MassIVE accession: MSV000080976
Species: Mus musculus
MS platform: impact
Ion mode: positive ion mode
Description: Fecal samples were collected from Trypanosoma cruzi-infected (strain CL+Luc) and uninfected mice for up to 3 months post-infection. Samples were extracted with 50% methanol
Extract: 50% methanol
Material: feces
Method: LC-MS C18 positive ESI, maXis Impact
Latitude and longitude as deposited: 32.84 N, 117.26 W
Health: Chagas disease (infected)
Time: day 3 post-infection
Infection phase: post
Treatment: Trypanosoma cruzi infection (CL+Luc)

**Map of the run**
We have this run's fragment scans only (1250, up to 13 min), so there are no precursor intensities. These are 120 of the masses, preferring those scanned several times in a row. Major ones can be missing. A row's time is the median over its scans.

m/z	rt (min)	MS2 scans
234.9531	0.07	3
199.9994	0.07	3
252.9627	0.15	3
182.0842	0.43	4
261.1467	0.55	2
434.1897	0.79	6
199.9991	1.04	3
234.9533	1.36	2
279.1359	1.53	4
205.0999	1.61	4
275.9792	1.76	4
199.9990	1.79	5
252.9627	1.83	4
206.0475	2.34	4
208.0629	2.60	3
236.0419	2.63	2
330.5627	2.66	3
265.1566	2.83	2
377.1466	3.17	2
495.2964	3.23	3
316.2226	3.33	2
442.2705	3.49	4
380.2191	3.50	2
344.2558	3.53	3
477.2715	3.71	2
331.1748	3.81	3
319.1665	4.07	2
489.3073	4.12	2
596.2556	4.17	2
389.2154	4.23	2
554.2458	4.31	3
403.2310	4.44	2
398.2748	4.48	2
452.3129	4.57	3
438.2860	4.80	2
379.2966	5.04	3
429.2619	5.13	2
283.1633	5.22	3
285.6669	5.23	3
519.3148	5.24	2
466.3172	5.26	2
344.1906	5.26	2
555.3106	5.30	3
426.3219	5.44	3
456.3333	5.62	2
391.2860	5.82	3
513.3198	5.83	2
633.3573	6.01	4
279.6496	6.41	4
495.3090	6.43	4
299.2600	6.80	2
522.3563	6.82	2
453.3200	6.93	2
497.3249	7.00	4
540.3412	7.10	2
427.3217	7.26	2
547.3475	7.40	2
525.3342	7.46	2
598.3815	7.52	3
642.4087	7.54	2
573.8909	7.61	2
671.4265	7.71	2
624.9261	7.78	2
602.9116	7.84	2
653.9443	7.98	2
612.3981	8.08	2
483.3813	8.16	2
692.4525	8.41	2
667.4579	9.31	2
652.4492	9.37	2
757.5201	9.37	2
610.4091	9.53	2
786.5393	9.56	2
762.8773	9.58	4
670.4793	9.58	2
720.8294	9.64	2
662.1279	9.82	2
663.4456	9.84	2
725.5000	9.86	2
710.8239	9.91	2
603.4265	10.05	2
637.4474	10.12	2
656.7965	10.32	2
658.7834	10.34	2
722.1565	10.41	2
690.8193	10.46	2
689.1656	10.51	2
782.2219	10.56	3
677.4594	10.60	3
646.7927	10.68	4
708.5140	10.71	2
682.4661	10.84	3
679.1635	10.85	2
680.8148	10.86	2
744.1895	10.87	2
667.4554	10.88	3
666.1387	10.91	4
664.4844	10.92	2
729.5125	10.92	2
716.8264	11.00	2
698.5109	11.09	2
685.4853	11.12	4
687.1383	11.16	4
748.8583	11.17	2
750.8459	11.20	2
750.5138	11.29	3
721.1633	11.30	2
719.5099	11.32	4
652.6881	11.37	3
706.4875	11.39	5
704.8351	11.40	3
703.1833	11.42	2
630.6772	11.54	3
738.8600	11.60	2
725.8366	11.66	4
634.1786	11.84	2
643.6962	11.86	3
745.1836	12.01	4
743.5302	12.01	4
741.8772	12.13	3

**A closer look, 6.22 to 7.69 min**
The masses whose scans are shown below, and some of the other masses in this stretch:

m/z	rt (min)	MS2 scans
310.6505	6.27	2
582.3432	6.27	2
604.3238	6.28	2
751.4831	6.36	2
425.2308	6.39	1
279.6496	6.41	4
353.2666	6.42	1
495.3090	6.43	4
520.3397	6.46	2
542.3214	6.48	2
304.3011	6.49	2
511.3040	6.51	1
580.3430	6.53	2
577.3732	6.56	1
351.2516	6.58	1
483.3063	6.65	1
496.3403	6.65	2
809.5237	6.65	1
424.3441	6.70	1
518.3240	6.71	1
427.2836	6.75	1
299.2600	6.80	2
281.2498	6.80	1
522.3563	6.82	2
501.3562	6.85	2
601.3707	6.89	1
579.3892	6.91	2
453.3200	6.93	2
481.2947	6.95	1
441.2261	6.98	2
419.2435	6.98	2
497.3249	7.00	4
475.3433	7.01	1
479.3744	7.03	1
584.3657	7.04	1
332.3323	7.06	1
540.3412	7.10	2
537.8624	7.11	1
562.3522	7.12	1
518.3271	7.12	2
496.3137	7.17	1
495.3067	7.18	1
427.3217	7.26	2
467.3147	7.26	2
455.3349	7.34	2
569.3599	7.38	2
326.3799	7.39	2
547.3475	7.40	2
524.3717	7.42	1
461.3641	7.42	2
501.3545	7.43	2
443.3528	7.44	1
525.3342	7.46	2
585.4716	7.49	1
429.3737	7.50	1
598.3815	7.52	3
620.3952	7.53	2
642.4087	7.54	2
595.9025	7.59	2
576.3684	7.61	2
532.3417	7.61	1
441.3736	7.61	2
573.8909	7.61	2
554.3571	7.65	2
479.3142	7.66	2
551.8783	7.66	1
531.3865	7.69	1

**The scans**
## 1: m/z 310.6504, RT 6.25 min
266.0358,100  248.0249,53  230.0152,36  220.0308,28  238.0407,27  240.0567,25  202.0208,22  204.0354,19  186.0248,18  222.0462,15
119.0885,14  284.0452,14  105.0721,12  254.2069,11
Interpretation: No annotation.

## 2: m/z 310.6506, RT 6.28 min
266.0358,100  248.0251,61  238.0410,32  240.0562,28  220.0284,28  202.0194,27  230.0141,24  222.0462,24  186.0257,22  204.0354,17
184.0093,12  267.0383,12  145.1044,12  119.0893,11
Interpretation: No confident match or formula.

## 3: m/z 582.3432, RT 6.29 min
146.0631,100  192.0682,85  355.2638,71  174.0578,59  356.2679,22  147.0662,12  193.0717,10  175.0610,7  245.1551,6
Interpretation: The ion is C34H48NO7+. This scan alone may not settle the call.

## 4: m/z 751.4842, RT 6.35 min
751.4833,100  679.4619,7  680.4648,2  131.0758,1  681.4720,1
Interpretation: Best ion formula, uncertain: C36H72NaO14+. This ion alone may not settle the call.

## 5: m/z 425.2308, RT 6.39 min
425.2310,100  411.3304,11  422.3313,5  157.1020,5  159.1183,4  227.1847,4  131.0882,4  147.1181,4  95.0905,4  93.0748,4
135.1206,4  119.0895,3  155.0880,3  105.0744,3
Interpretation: Fragment formulas: 159.1183 C12H15+, 157.1020 C12H13+, 155.0880 C12H11+, 147.1181 C11H15+. Ion C24H34NaO5+, likely [M+Na]+ of C24H34O5; structure open.

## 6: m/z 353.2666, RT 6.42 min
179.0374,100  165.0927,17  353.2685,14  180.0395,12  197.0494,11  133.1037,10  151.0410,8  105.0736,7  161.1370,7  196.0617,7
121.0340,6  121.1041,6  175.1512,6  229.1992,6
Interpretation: Best ion formula, uncertain: C21H37O4+. This scan alone may not settle the call. Some main peaks are unassigned, so the spectrum may be mixed.

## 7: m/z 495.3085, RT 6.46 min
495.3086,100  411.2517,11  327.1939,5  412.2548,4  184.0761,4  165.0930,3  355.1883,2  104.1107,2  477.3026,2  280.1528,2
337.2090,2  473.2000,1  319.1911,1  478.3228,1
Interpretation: Mass differences fit H2O to 477.3026.

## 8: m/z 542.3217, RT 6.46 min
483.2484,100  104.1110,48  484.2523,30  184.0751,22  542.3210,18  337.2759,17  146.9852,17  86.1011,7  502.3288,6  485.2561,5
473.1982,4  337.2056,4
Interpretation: The ion is C26H50NNaO7P+. This scan alone may not settle the call.

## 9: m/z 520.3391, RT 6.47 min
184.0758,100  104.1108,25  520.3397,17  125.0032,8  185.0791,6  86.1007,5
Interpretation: [M+H]+ of LPC 18:2, C26H50NO7P; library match, given at the level the spectrum supports.

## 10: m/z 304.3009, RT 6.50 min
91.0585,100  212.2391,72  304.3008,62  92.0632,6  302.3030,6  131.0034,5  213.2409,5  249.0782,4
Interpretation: The ion is C21H38N+. This scan alone may not settle the call.

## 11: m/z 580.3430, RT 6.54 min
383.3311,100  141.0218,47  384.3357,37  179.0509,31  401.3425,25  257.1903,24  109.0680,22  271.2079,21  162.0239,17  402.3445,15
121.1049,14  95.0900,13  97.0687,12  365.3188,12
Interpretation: Best ion formula, uncertain: C30H50N3O6S+. This scan alone may not settle the call.
Possible structures for C30H49N3O6S [M+H]+ (probability): CC(C)=CCCC(C)=CCCC(C)=CCCC(C)=CCNC(CCC(=O)NC(CS)C(=O)NCC(=O)O)C(=O)O (0.25); CC(C)=CCCC(C)=CCCC(C)=CCCC(C)=CCSCC(NC(=O)CCC(N)C(=O)O)C(=O)NCC(=O)O (0.14); other (0.61)

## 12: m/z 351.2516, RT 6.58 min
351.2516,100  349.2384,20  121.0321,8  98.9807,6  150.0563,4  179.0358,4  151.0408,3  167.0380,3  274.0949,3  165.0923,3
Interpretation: Best ion formula, uncertain: C19H36NaO4+. This ion alone may not settle the call.

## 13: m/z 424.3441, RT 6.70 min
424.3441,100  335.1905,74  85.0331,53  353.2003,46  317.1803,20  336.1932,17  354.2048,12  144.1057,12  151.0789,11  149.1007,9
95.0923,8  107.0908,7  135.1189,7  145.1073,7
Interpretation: Best ion formula, uncertain: C25H46NO4+. Some main peaks are unassigned, so the spectrum may be mixed.

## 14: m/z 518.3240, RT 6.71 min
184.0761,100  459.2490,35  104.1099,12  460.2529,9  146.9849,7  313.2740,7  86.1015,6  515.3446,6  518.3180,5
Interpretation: The ion is C24H50NNaO7P+. Likely class: Glycerophospholipids. This scan alone may not settle the call.

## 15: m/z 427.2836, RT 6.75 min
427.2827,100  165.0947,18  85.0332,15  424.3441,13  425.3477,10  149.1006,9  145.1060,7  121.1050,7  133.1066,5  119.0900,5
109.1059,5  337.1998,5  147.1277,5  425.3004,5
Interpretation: The ion is C25H40NaO4+. This ion alone may not settle the call.

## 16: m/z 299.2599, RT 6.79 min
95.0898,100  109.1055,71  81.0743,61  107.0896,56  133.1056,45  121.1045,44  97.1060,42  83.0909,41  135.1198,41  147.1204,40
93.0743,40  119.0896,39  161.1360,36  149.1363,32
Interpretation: The ion is C18H35O3+. This scan alone may not settle the call. Some main peaks are unassigned, so the spectrum may be mixed.

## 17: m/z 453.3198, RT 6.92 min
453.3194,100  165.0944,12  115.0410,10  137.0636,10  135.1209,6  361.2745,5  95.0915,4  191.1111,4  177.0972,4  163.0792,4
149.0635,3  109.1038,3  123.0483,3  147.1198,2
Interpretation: The ion is C24H46NaO6+. This scan alone may not settle the call.

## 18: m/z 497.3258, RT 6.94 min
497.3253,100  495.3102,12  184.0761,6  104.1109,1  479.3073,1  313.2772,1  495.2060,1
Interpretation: Ranked ion formulas (unconfirmed): C24H50O8P+, score 0.11.

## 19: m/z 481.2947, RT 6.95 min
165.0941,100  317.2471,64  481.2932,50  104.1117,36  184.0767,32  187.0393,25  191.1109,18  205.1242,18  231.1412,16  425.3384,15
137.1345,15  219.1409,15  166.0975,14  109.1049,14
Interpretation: No confident match or formula.

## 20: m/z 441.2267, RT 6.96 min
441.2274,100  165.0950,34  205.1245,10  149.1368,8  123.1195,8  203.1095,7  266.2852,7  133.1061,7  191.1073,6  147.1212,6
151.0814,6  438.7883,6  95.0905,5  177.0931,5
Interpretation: The ion is C24H34NaO6+. This scan alone may not settle the call.

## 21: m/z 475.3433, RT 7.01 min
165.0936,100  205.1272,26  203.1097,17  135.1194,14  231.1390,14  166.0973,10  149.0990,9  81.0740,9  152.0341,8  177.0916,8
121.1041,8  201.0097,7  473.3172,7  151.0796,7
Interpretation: Assigned product ions: 231.1390 C15H19O2+, 203.1097 C13H15O2+, 177.0916 C11H13O2+, 165.0936 C10H13O2+. Ion C29H47O5+, likely [M+H]+ of C29H46O5; structure open.
Possible structures for C29H46O5 [M+H]+ (probability): CC(=CCCC1(C)CCc2c(C)c(O)c(C)c(C)c2O1)CCC=C(C)CCC(O)C(C)(O)CO (in silico) (0.08); CC(=CCCC1(C)CCc2c(C)c(O)c(C)c(C)c2O1)CCCC(C)(O)CCCC(C)C(=O)O (in silico) (0.03); other (0.89)

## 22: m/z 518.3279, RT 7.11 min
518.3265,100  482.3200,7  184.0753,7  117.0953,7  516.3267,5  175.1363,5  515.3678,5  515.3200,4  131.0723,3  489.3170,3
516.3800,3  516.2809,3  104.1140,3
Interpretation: Best ion formula, uncertain: C26H49NO7P+. This scan alone may not settle the call.

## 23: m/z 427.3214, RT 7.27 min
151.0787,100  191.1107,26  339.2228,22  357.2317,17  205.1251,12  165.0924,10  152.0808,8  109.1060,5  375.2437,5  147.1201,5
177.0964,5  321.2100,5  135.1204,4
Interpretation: Peaks explained: 205.1251 C13H17O2+, 165.0924 C10H13O2+. Ion C28H43O3+, likely [M+H]+ of C28H42O3; structure open. Some main peaks are unassigned, so the spectrum may be mixed.

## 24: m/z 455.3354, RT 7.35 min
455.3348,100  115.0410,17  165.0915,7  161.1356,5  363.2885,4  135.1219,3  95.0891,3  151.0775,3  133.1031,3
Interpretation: Ranked ion formulas (unconfirmed): C24H48NaO6+, score 0.09.

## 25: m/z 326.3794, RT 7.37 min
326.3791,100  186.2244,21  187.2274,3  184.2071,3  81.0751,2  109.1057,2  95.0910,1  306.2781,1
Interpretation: [M]+ of C22H48N; a weak lead is Didecyl-dimethylammonium, CCCCCCCCCC[N+](C)(C)CCCCCCCCCC or something close to it. Likely class: Organonitrogen compounds. This scan alone may not settle the call.

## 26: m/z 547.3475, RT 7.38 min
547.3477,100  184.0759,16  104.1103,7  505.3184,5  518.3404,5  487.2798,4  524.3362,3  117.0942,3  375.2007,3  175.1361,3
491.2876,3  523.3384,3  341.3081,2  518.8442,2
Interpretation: Mass differences fit C4H8 to 491.2876.

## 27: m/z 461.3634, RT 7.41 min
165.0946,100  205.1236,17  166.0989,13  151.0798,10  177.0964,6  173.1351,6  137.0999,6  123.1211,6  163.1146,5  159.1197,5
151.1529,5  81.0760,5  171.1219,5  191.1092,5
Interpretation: The ion is C29H49O4+. This scan alone may not settle the call. Some main peaks are unassigned, so the spectrum may be mixed.

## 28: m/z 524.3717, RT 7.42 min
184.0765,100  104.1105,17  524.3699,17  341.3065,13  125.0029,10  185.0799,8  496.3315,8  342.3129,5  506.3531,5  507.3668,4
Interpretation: The ion is C26H55NO7P+. Likely class: Glycerophospholipids. This scan alone may not settle the call.

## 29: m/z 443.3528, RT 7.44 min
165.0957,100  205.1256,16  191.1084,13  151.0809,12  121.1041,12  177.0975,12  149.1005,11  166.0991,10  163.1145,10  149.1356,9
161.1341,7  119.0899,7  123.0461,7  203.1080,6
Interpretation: The ion is C29H47O3+. This scan alone may not settle the call. Some main peaks are unassigned, so the spectrum may be mixed.

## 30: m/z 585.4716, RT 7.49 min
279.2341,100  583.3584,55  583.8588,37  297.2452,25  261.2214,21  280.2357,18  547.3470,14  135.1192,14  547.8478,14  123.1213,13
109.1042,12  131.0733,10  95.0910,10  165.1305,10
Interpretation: Best ion formula, uncertain: C34H65O7+. This scan alone may not settle the call.

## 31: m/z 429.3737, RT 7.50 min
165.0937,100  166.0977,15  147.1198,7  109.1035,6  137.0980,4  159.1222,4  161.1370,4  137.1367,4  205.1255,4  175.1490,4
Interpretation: Best ion formula, uncertain: C29H49O2+. This scan alone may not settle the call.

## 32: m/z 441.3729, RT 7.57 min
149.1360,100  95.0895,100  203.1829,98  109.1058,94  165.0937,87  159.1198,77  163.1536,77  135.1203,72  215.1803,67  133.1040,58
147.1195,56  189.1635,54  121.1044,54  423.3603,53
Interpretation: The ion is C30H49O2+. This scan alone may not settle the call. Some main peaks are unassigned, so the spectrum may be mixed.

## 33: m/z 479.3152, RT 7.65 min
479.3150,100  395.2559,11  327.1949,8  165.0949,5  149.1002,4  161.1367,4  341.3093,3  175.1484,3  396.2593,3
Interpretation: Fragment formulas: 341.3093 C21H41O3+, 327.1949 C19H28NaO3+. Ion C29H44NaO4+, likely [M+Na]+ of C29H44O4; structure open.

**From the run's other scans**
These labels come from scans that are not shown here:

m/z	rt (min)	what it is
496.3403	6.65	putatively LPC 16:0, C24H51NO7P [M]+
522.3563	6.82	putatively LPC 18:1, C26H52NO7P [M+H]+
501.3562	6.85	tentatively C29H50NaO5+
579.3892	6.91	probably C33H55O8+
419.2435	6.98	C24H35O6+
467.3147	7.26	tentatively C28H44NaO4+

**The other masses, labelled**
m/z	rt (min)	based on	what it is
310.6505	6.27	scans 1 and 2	unlabelled
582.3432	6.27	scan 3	probably C34H48NO7+
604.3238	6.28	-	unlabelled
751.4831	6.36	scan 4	tentatively C36H72NaO14+
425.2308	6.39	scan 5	probably C24H34O5 [M+Na]+
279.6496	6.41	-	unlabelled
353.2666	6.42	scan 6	tentatively C21H37O4+ (the spectrum may be mixed)
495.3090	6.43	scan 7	unlabelled
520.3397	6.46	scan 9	putatively LPC 18:2, C26H50NO7P [M+H]+
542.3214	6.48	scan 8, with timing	probably [M+Na]+ of the molecule that gives 520.3397 (putatively LPC 18:2)
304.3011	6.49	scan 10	probably C21H38N+
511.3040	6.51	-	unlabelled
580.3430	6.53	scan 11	tentatively C30H50N3O6S+
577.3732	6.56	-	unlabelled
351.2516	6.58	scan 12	tentatively C19H36NaO4+
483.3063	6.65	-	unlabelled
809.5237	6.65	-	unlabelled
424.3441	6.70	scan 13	tentatively C25H46NO4+ (the spectrum may be mixed)
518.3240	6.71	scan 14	probably C24H50NNaO7P+, in a PEG-type series, so probably a contaminant
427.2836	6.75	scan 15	probably C25H40NaO4+
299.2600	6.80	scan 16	probably C18H35O3+ (the spectrum may be mixed)
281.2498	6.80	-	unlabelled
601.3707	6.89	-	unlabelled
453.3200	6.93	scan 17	probably C24H46NaO6+
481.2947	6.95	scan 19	unlabelled
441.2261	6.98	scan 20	probably C24H34NaO6+
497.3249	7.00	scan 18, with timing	probably [M+Na]+ of the molecule that gives 475.3433 (C29H46O5)
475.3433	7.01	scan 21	probably C29H46O5 [M+H]+
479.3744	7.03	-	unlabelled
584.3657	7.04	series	likely an ethoxylated polymer, in a series with steps of C2H4O
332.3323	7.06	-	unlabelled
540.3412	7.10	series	likely an ethoxylated polymer, in a series with steps of C2H4O
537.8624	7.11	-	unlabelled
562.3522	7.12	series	likely an ethoxylated polymer, in a series with steps of C2H4O
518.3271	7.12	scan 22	tentatively C26H49NO7P+, in a PEG-type series, so probably a contaminant
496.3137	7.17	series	likely an ethoxylated polymer, in a series with steps of C2H4O
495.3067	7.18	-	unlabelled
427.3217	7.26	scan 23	probably C28H42O3 [M+H]+ (the spectrum may be mixed)
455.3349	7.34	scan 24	unlabelled
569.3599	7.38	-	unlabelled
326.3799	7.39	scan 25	tentatively Didecyl-dimethylammonium or an isomer, C22H48N [M]+, usually a lab contaminant
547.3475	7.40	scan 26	unlabelled
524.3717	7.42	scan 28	probably C26H55NO7P+
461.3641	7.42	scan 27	probably C29H49O4+ (the spectrum may be mixed)
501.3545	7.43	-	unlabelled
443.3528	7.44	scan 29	probably C29H47O3+ (the spectrum may be mixed)
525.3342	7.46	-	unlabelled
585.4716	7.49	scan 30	tentatively C34H65O7+
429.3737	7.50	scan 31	tentatively C29H49O2+
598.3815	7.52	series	likely an ethoxylated polymer, in a series with steps of C2H4O
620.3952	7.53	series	likely an ethoxylated polymer, in a series with steps of C2H4O
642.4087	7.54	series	likely an ethoxylated polymer, in a series with steps of C2H4O
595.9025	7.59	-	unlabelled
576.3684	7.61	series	likely an ethoxylated polymer, in a series with steps of C2H4O
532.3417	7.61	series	likely an ethoxylated polymer, in a series with steps of C2H4O
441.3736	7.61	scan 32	probably C30H49O2+ (the spectrum may be mixed)
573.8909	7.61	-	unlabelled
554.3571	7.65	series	likely an ethoxylated polymer, in a series with steps of C2H4O
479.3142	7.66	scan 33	probably C29H44O4 [M+Na]+
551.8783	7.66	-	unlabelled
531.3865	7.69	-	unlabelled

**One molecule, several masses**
- At 6.46 min, 2 masses probably come from one molecule, putatively LPC 18:2 (C26H50NO7P): 520.3397 [M+H]+ and 542.3214 [M+Na]+.
- At 7.01 min, 2 masses probably come from one molecule, C29H46O5: 475.3433 [M+H]+ and 497.3249 [M+Na]+.